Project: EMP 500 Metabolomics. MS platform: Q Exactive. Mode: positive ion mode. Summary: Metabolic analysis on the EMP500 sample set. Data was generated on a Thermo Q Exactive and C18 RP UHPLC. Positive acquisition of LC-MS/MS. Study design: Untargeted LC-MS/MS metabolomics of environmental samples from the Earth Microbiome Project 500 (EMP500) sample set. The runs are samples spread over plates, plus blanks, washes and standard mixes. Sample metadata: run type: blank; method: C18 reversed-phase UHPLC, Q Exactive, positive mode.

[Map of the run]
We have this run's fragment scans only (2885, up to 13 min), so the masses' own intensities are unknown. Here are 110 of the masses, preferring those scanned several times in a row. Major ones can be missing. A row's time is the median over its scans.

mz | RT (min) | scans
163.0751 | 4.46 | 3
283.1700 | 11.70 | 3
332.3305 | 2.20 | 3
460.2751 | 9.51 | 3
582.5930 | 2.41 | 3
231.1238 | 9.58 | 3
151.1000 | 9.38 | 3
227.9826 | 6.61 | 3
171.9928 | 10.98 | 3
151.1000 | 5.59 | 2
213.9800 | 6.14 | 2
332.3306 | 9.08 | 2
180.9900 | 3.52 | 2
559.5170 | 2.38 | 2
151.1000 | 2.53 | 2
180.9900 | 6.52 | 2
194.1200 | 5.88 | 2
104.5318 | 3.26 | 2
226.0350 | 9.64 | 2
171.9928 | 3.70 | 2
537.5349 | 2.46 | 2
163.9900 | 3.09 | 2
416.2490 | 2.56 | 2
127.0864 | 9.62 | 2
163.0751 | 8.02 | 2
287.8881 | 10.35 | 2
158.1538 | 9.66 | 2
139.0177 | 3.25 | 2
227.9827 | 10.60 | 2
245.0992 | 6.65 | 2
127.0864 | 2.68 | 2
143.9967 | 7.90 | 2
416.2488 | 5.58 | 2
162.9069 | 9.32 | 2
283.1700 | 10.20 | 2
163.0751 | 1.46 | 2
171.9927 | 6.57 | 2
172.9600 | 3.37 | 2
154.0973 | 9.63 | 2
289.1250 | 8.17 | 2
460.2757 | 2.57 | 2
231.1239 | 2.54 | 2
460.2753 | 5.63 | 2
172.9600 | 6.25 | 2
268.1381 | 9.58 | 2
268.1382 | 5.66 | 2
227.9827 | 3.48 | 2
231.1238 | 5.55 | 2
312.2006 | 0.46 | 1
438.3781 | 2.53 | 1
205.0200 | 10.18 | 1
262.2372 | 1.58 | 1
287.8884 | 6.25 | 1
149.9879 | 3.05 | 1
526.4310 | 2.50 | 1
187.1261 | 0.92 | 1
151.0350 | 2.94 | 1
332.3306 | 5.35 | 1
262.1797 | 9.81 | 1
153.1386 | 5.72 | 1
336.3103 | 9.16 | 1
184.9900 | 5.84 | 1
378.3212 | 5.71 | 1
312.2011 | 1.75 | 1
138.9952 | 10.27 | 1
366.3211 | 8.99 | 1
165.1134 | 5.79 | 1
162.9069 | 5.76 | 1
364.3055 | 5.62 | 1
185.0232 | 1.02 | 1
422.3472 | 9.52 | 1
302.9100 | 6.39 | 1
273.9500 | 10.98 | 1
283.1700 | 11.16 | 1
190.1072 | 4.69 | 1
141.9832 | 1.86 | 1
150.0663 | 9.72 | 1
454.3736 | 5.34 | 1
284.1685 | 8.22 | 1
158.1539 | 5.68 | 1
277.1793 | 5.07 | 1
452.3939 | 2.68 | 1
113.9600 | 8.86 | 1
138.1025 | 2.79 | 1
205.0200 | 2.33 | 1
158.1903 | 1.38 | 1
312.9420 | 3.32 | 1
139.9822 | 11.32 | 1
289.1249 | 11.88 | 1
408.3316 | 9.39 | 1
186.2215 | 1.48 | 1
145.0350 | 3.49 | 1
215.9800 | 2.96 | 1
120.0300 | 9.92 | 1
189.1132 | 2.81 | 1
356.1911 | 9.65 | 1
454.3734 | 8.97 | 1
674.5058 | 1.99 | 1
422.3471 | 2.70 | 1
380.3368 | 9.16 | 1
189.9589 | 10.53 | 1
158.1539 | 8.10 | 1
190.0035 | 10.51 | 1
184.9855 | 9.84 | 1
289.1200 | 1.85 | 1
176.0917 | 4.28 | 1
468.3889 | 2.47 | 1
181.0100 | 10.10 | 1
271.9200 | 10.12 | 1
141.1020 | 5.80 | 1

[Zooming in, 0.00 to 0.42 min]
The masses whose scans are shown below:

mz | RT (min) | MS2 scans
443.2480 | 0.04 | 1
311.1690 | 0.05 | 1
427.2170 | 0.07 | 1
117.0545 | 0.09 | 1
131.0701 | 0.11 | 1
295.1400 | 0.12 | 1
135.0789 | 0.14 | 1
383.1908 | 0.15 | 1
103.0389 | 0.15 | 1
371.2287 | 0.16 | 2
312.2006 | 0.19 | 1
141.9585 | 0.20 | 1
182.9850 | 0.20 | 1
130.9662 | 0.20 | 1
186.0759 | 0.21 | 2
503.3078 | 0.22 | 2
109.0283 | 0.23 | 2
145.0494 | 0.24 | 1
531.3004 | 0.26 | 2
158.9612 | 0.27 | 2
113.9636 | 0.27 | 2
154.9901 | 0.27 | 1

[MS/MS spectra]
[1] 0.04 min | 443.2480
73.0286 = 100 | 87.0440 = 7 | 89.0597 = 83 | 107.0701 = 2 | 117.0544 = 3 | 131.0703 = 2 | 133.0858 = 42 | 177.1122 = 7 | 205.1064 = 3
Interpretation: Likely formula C19H38O11 ([M+H]+, ion C19H39O11+).
Chance of each structure for C19H38O11 [M+H]+:
  O=COCCOCCOCCOCCOCCOCCOCCOCCOCCO (in silico), p=0.17
  O=C(O)CCOCCOCCOCCOCCOCCOCCOCCOCCO, p=0.05
  something else, p=0.78
Peak formulas, by exact mass:
  177.1122 = C8H17O4+
  89.0597 = C4H9O2+
  87.0440 = C4H7O2+
  73.0286 = C3H5O2+

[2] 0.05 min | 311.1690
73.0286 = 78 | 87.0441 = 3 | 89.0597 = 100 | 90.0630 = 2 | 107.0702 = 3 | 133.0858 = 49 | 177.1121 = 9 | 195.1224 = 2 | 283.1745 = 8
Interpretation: [M+H]+ of C13H26O8, probably O=COCCOCCOCCOCCOCCOCCO.
Chance of each structure for C13H26O8 [M+H]+:
  O=COCCOCCOCCOCCOCCOCCO, p=0.71
  O=C(O)CCOCCOCCOCCOCCOCCO, p=0.03
  something else, p=0.26
Peak formulas, by exact mass:
  283.1745 = C12H27O7+ (loss of CO)
  177.1121 = C8H17O4+ (*CCOCCOCCOCCO)
  89.0597 = C4H9O2+ (*CCOCCO)
  73.0286 = C3H5O2+

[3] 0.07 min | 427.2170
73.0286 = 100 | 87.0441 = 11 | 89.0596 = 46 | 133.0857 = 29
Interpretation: Tentative formulas, best first: C18H35O11+, score 0.68. The first would be C18H34O11 as [M+H]+. Under C18H35O11+: peaks explained: 89.0596 C4H9O2+, 87.0441 C4H7O2+, 73.0286 C3H5O2+.

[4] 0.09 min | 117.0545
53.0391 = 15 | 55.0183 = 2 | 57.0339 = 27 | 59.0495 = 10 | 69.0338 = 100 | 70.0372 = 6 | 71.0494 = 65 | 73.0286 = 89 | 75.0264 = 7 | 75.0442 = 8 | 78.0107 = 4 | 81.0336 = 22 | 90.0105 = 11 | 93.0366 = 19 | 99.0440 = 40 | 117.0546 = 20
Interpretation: Level 3: related to the [M+H-H2O]+ ion of Monomethyl glutaric acid, COC(=O)CCCC(=O)O, with -C (-12.0000 Da). (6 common, 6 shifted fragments) Ion formula C5H9O3+. The scaffold is a hypothesis.
Peak formulas, by exact mass:
  117.0546 = precursor
  99.0440 = C5H7O2+ (loss of H2O)
  81.0336 = C5H5O+ (loss of 2 H2O)
  73.0286 = C3H5O2+ (loss of C2H4O)
  71.0494 = C4H7O+ (loss of CH2O2)
  69.0338 = C4H5O+ (loss of CH4O2)
  59.0495 = C3H7O+ (loss of C2H2O2)
  57.0339 = C3H5O+ (loss of C2H4O2)
  55.0183 = C3H3O+ (loss of C2H6O2)
  53.0391 = C4H5+ (loss of CH2O2 + H2O)

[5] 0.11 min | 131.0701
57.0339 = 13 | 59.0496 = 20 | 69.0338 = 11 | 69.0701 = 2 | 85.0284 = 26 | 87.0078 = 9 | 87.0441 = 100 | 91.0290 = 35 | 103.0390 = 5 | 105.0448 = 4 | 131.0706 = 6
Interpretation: Ion formula C6H11O3+; adduct and structure open. May be an in-source fragment.
Peak formulas, by exact mass:
  131.0706 = precursor
  103.0390 = C4H7O3+ (loss of C2H4)
  87.0441 = C4H7O2+ (loss of C2H4O)
  87.0078 = C3H3O3+ (loss of C3H8)
  85.0284 = C4H5O2+ (loss of C2H6O)
  69.0338 = C4H5O+ (loss of C2H6O2)
  59.0496 = C3H7O+ (loss of C3H4O2)
  57.0339 = C3H5O+ (loss of C3H6O2)

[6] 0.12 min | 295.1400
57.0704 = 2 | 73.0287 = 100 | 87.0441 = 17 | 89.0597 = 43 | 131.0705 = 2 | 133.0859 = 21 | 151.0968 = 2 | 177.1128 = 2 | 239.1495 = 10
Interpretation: Tentative formulas, best first: C13H19N4O4+, score 0.20. By mass alone: 89.0597 C4H9O2+, 87.0441 C4H7O2+, 73.0287 C3H5O2+. Possible markers: 89.0597 (polyethylene glycol unit).

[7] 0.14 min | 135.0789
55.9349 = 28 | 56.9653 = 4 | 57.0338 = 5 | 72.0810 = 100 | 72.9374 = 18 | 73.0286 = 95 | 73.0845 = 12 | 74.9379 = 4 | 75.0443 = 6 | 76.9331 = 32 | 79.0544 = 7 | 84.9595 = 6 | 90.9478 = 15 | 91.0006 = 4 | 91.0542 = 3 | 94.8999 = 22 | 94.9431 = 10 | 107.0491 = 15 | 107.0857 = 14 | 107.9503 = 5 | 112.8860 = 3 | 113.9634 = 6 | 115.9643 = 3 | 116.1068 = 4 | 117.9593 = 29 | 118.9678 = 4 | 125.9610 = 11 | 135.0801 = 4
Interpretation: Mass differences fit C2H4 to 107.0491. By mass alone: 107.0857 C8H11+, 107.0491 C7H7O+, 79.0544 C6H7+.

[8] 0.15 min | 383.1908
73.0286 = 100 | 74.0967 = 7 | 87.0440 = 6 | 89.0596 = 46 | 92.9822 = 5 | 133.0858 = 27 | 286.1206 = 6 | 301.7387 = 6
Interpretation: Tentative composition C16H31O10+.
Chance of each structure for C16H30O10 [M+H]+:
  O=C(O)CCOCCOCCOCCOCCOCCOCCC(=O)O, p=0.11
  O=COCCOCCOCCOCCOCCOCCOCCOC=O (in silico), p=0.05
  something else, p=0.84
Peak formulas, by exact mass:
  89.0596 = C4H9O2+
  87.0440 = C4H7O2+
  73.0286 = C3H5O2+

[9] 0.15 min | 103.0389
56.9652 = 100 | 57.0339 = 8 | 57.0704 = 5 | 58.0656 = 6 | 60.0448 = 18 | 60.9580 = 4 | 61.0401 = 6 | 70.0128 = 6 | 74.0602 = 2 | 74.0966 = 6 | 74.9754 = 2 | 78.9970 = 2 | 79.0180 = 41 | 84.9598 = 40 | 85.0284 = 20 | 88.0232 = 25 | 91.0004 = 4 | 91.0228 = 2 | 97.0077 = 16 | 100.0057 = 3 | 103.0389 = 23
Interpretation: Tentative composition C4H7O3+. Some main peaks are unassigned, so the spectrum may be mixed.

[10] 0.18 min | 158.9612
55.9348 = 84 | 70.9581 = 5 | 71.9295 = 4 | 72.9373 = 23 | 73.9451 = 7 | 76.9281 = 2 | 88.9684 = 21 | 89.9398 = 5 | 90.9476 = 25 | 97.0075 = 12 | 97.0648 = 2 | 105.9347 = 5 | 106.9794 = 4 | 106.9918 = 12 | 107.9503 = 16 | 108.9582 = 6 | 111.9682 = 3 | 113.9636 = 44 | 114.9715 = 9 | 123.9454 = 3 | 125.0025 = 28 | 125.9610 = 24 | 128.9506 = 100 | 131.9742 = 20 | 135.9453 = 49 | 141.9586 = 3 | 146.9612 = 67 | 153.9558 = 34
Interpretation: Reads as inorganic or metal-containing ion.

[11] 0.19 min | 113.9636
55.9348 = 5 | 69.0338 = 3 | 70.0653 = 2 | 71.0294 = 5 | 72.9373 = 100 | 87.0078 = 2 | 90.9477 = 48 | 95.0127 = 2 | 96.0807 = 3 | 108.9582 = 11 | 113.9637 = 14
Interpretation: Reads as iron adduct ion (FeC2H4NO+).

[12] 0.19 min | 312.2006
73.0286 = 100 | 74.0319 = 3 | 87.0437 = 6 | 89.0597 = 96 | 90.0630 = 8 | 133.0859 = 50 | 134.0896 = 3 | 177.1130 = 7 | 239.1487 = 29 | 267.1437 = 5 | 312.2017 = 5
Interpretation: Tentative composition C13H30NO7+. This spectrum alone may not be enough to confirm it.
Chance of each structure for C13H26O7 [M+NH4]+:
  CCOC(=O)CCOCCOCCOCCOCCO, p=0.07
  CC(=O)COCCOCCOCCOCCOCCO, p=0.07
  CCC(=O)OCCOCCOCCOCCOCCO (in silico), p=0.05
  OCCOCCOCCOCCOCCOCC1CO1, p=0.04
  something else, p=0.77
Peak formulas, by exact mass:
  312.2017 = precursor
  267.1437 = C11H23O7+ (loss of C2H7N)
  239.1487 = C10H23O6+ (loss of C3H7NO)
  177.1130 = C8H17O4+ (loss of C5H13NO3)
  89.0597 = C4H9O2+
  87.0437 = C4H7O2+
  73.0286 = C3H5O2+

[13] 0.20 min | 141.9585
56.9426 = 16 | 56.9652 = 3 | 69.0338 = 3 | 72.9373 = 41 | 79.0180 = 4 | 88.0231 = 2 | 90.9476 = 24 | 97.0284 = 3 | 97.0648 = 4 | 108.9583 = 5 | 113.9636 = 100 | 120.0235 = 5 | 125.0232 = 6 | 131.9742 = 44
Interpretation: Reads as inorganic or metal-containing ion.

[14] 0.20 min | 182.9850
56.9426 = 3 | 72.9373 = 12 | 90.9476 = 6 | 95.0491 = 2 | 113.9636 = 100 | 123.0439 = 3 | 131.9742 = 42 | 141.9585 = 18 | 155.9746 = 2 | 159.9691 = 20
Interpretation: Reads as inorganic or metal-containing ion.

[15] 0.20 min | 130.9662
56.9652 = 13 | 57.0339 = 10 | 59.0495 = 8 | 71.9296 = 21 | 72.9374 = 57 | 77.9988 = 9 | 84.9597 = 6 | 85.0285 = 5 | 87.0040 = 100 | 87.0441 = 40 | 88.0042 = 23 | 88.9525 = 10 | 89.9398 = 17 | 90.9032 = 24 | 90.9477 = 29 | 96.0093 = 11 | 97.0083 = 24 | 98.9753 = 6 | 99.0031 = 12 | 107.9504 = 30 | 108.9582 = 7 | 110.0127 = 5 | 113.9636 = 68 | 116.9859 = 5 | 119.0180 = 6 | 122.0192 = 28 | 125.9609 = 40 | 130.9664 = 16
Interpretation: Reads as iron adduct ion (FeC2H5NO2+).

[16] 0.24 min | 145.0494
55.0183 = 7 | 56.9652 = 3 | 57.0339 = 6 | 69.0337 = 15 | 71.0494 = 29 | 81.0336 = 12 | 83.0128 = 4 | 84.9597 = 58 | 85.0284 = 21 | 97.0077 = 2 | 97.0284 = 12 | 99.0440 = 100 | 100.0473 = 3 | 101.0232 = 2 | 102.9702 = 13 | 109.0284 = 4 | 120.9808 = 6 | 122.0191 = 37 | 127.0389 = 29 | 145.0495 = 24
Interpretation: Tentative composition C6H9O4+.
Peak formulas, by exact mass:
  145.0495 = precursor
  127.0389 = C6H7O3+ (loss of H2O)
  99.0440 = C5H7O2+ (loss of CH2O2)
  97.0284 = C5H5O2+ (loss of CH4O2)
  85.0284 = C4H5O2+ (loss of C2H4O2)
  81.0336 = C5H5O+ (loss of CH2O2 + H2O)
  71.0494 = C4H7O+ (loss of C2H2O3)
  69.0337 = C4H5O+ (loss of C2H4O3)
  57.0339 = C3H5O+ (loss of C3H4O3)
  55.0183 = C3H3O+ (loss of C3H6O3)

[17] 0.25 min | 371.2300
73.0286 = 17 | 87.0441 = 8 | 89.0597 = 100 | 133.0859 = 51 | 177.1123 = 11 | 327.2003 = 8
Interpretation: By mass alone: 89.0597 C4H9O2+, 87.0441 C4H7O2+, 73.0286 C3H5O2+. Possible markers: 89.0597 (polyethylene glycol unit).

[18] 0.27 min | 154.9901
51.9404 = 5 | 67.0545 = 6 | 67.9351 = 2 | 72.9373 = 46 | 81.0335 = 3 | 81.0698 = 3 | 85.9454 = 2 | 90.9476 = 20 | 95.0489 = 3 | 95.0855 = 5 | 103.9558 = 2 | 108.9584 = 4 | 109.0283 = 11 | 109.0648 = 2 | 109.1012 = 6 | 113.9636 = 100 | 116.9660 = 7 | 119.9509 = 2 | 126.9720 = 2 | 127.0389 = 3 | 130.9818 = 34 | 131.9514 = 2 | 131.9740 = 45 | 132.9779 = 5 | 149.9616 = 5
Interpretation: Reads as inorganic or metal-containing ion.

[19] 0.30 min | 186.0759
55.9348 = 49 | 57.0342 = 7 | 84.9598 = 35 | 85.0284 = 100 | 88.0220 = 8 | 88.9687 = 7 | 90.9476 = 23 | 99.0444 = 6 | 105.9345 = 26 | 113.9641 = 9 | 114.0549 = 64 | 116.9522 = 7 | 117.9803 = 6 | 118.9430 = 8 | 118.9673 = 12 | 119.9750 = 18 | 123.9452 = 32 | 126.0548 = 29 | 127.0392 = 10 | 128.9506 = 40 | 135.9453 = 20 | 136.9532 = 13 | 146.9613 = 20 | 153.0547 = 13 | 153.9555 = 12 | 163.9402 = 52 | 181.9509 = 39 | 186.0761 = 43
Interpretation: Ion formula C8H12NO4+; adduct and structure open. A better scan would help confirm this. Some main peaks are unassigned, so the spectrum may be mixed.

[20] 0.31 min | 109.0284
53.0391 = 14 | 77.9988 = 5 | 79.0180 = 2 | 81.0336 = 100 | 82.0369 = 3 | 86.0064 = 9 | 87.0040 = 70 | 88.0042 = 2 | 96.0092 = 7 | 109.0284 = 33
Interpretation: Ion formula C6H5O2+; adduct and structure open.
Peak formulas, by exact mass:
  109.0284 = precursor
  81.0336 = C5H5O+ (loss of CO)
  53.0391 = C4H5+ (loss of C2O2)

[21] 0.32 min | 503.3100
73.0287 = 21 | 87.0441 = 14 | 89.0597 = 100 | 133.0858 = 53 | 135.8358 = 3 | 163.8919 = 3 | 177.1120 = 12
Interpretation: By mass alone: 89.0597 C4H9O2+, 87.0441 C4H7O2+, 73.0287 C3H5O2+. Possible markers: 89.0597 (polyethylene glycol unit).

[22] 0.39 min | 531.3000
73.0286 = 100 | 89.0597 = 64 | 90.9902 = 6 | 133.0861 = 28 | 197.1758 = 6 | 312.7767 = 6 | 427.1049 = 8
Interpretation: Tentative composition C23H47O13+.
Chance of each structure for C23H46O13 [M+H]+:
  O=C(O)CCOCCOCCOCCOCCOCCOCCOCCOCCOCCOCCO, p=0.11
  O=COCCOCCOCCOCCOCCOCCOCCOCCOCCOCCOCCO (in silico), p=0.07
  COC(=O)COCCOCCOCCOCCOCCOCCOCCOCCOCCOCCO, p=0.06
  something else, p=0.76
Peak formulas, by exact mass:
  89.0597 = C4H9O2+
  73.0286 = C3H5O2+

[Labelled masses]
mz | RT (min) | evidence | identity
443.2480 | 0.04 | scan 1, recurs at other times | probably C19H38O11 [M+H]+ (perhaps background, or a peak's tail)
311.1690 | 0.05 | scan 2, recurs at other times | likely O=COCCOCCOCCOCCOCCOCCO, C13H26O8 [M+H]+, usually a lab contaminant (perhaps background, or a peak's tail)
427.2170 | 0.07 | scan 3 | unlabelled
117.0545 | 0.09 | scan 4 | C5H9O3+
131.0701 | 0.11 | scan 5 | C6H11O3+
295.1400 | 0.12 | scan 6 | unlabelled
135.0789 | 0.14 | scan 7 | unlabelled
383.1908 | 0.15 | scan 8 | tentatively C16H31O10+
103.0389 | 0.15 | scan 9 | tentatively C4H7O3+ (the spectrum may be mixed)
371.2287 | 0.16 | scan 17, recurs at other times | unlabelled (perhaps background, or a peak's tail)
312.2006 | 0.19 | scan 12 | tentatively C13H30NO7+
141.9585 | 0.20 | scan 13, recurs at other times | probably an inorganic or metal-containing ion (perhaps background, or a peak's tail)
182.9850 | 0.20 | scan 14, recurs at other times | probably an inorganic or metal-containing ion (perhaps background, or a peak's tail)
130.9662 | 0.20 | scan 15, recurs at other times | probably an iron adduct ion (perhaps background, or a peak's tail)
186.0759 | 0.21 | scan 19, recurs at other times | probably C8H12NO4+ (the spectrum may be mixed) (perhaps background, or a peak's tail)
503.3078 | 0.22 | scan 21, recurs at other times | unlabelled (perhaps background, or a peak's tail)
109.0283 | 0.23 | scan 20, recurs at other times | C6H5O2+ (perhaps background, or a peak's tail)
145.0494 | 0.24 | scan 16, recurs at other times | tentatively C6H9O4+ (perhaps background, or a peak's tail)
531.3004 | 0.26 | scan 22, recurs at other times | tentatively C23H47O13+ (perhaps background, or a peak's tail)
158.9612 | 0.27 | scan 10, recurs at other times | probably an inorganic or metal-containing ion (perhaps background, or a peak's tail)
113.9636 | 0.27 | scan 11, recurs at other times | probably an iron adduct ion (perhaps background, or a peak's tail)
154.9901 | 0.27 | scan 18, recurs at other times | probably an inorganic or metal-containing ion (perhaps background, or a peak's tail)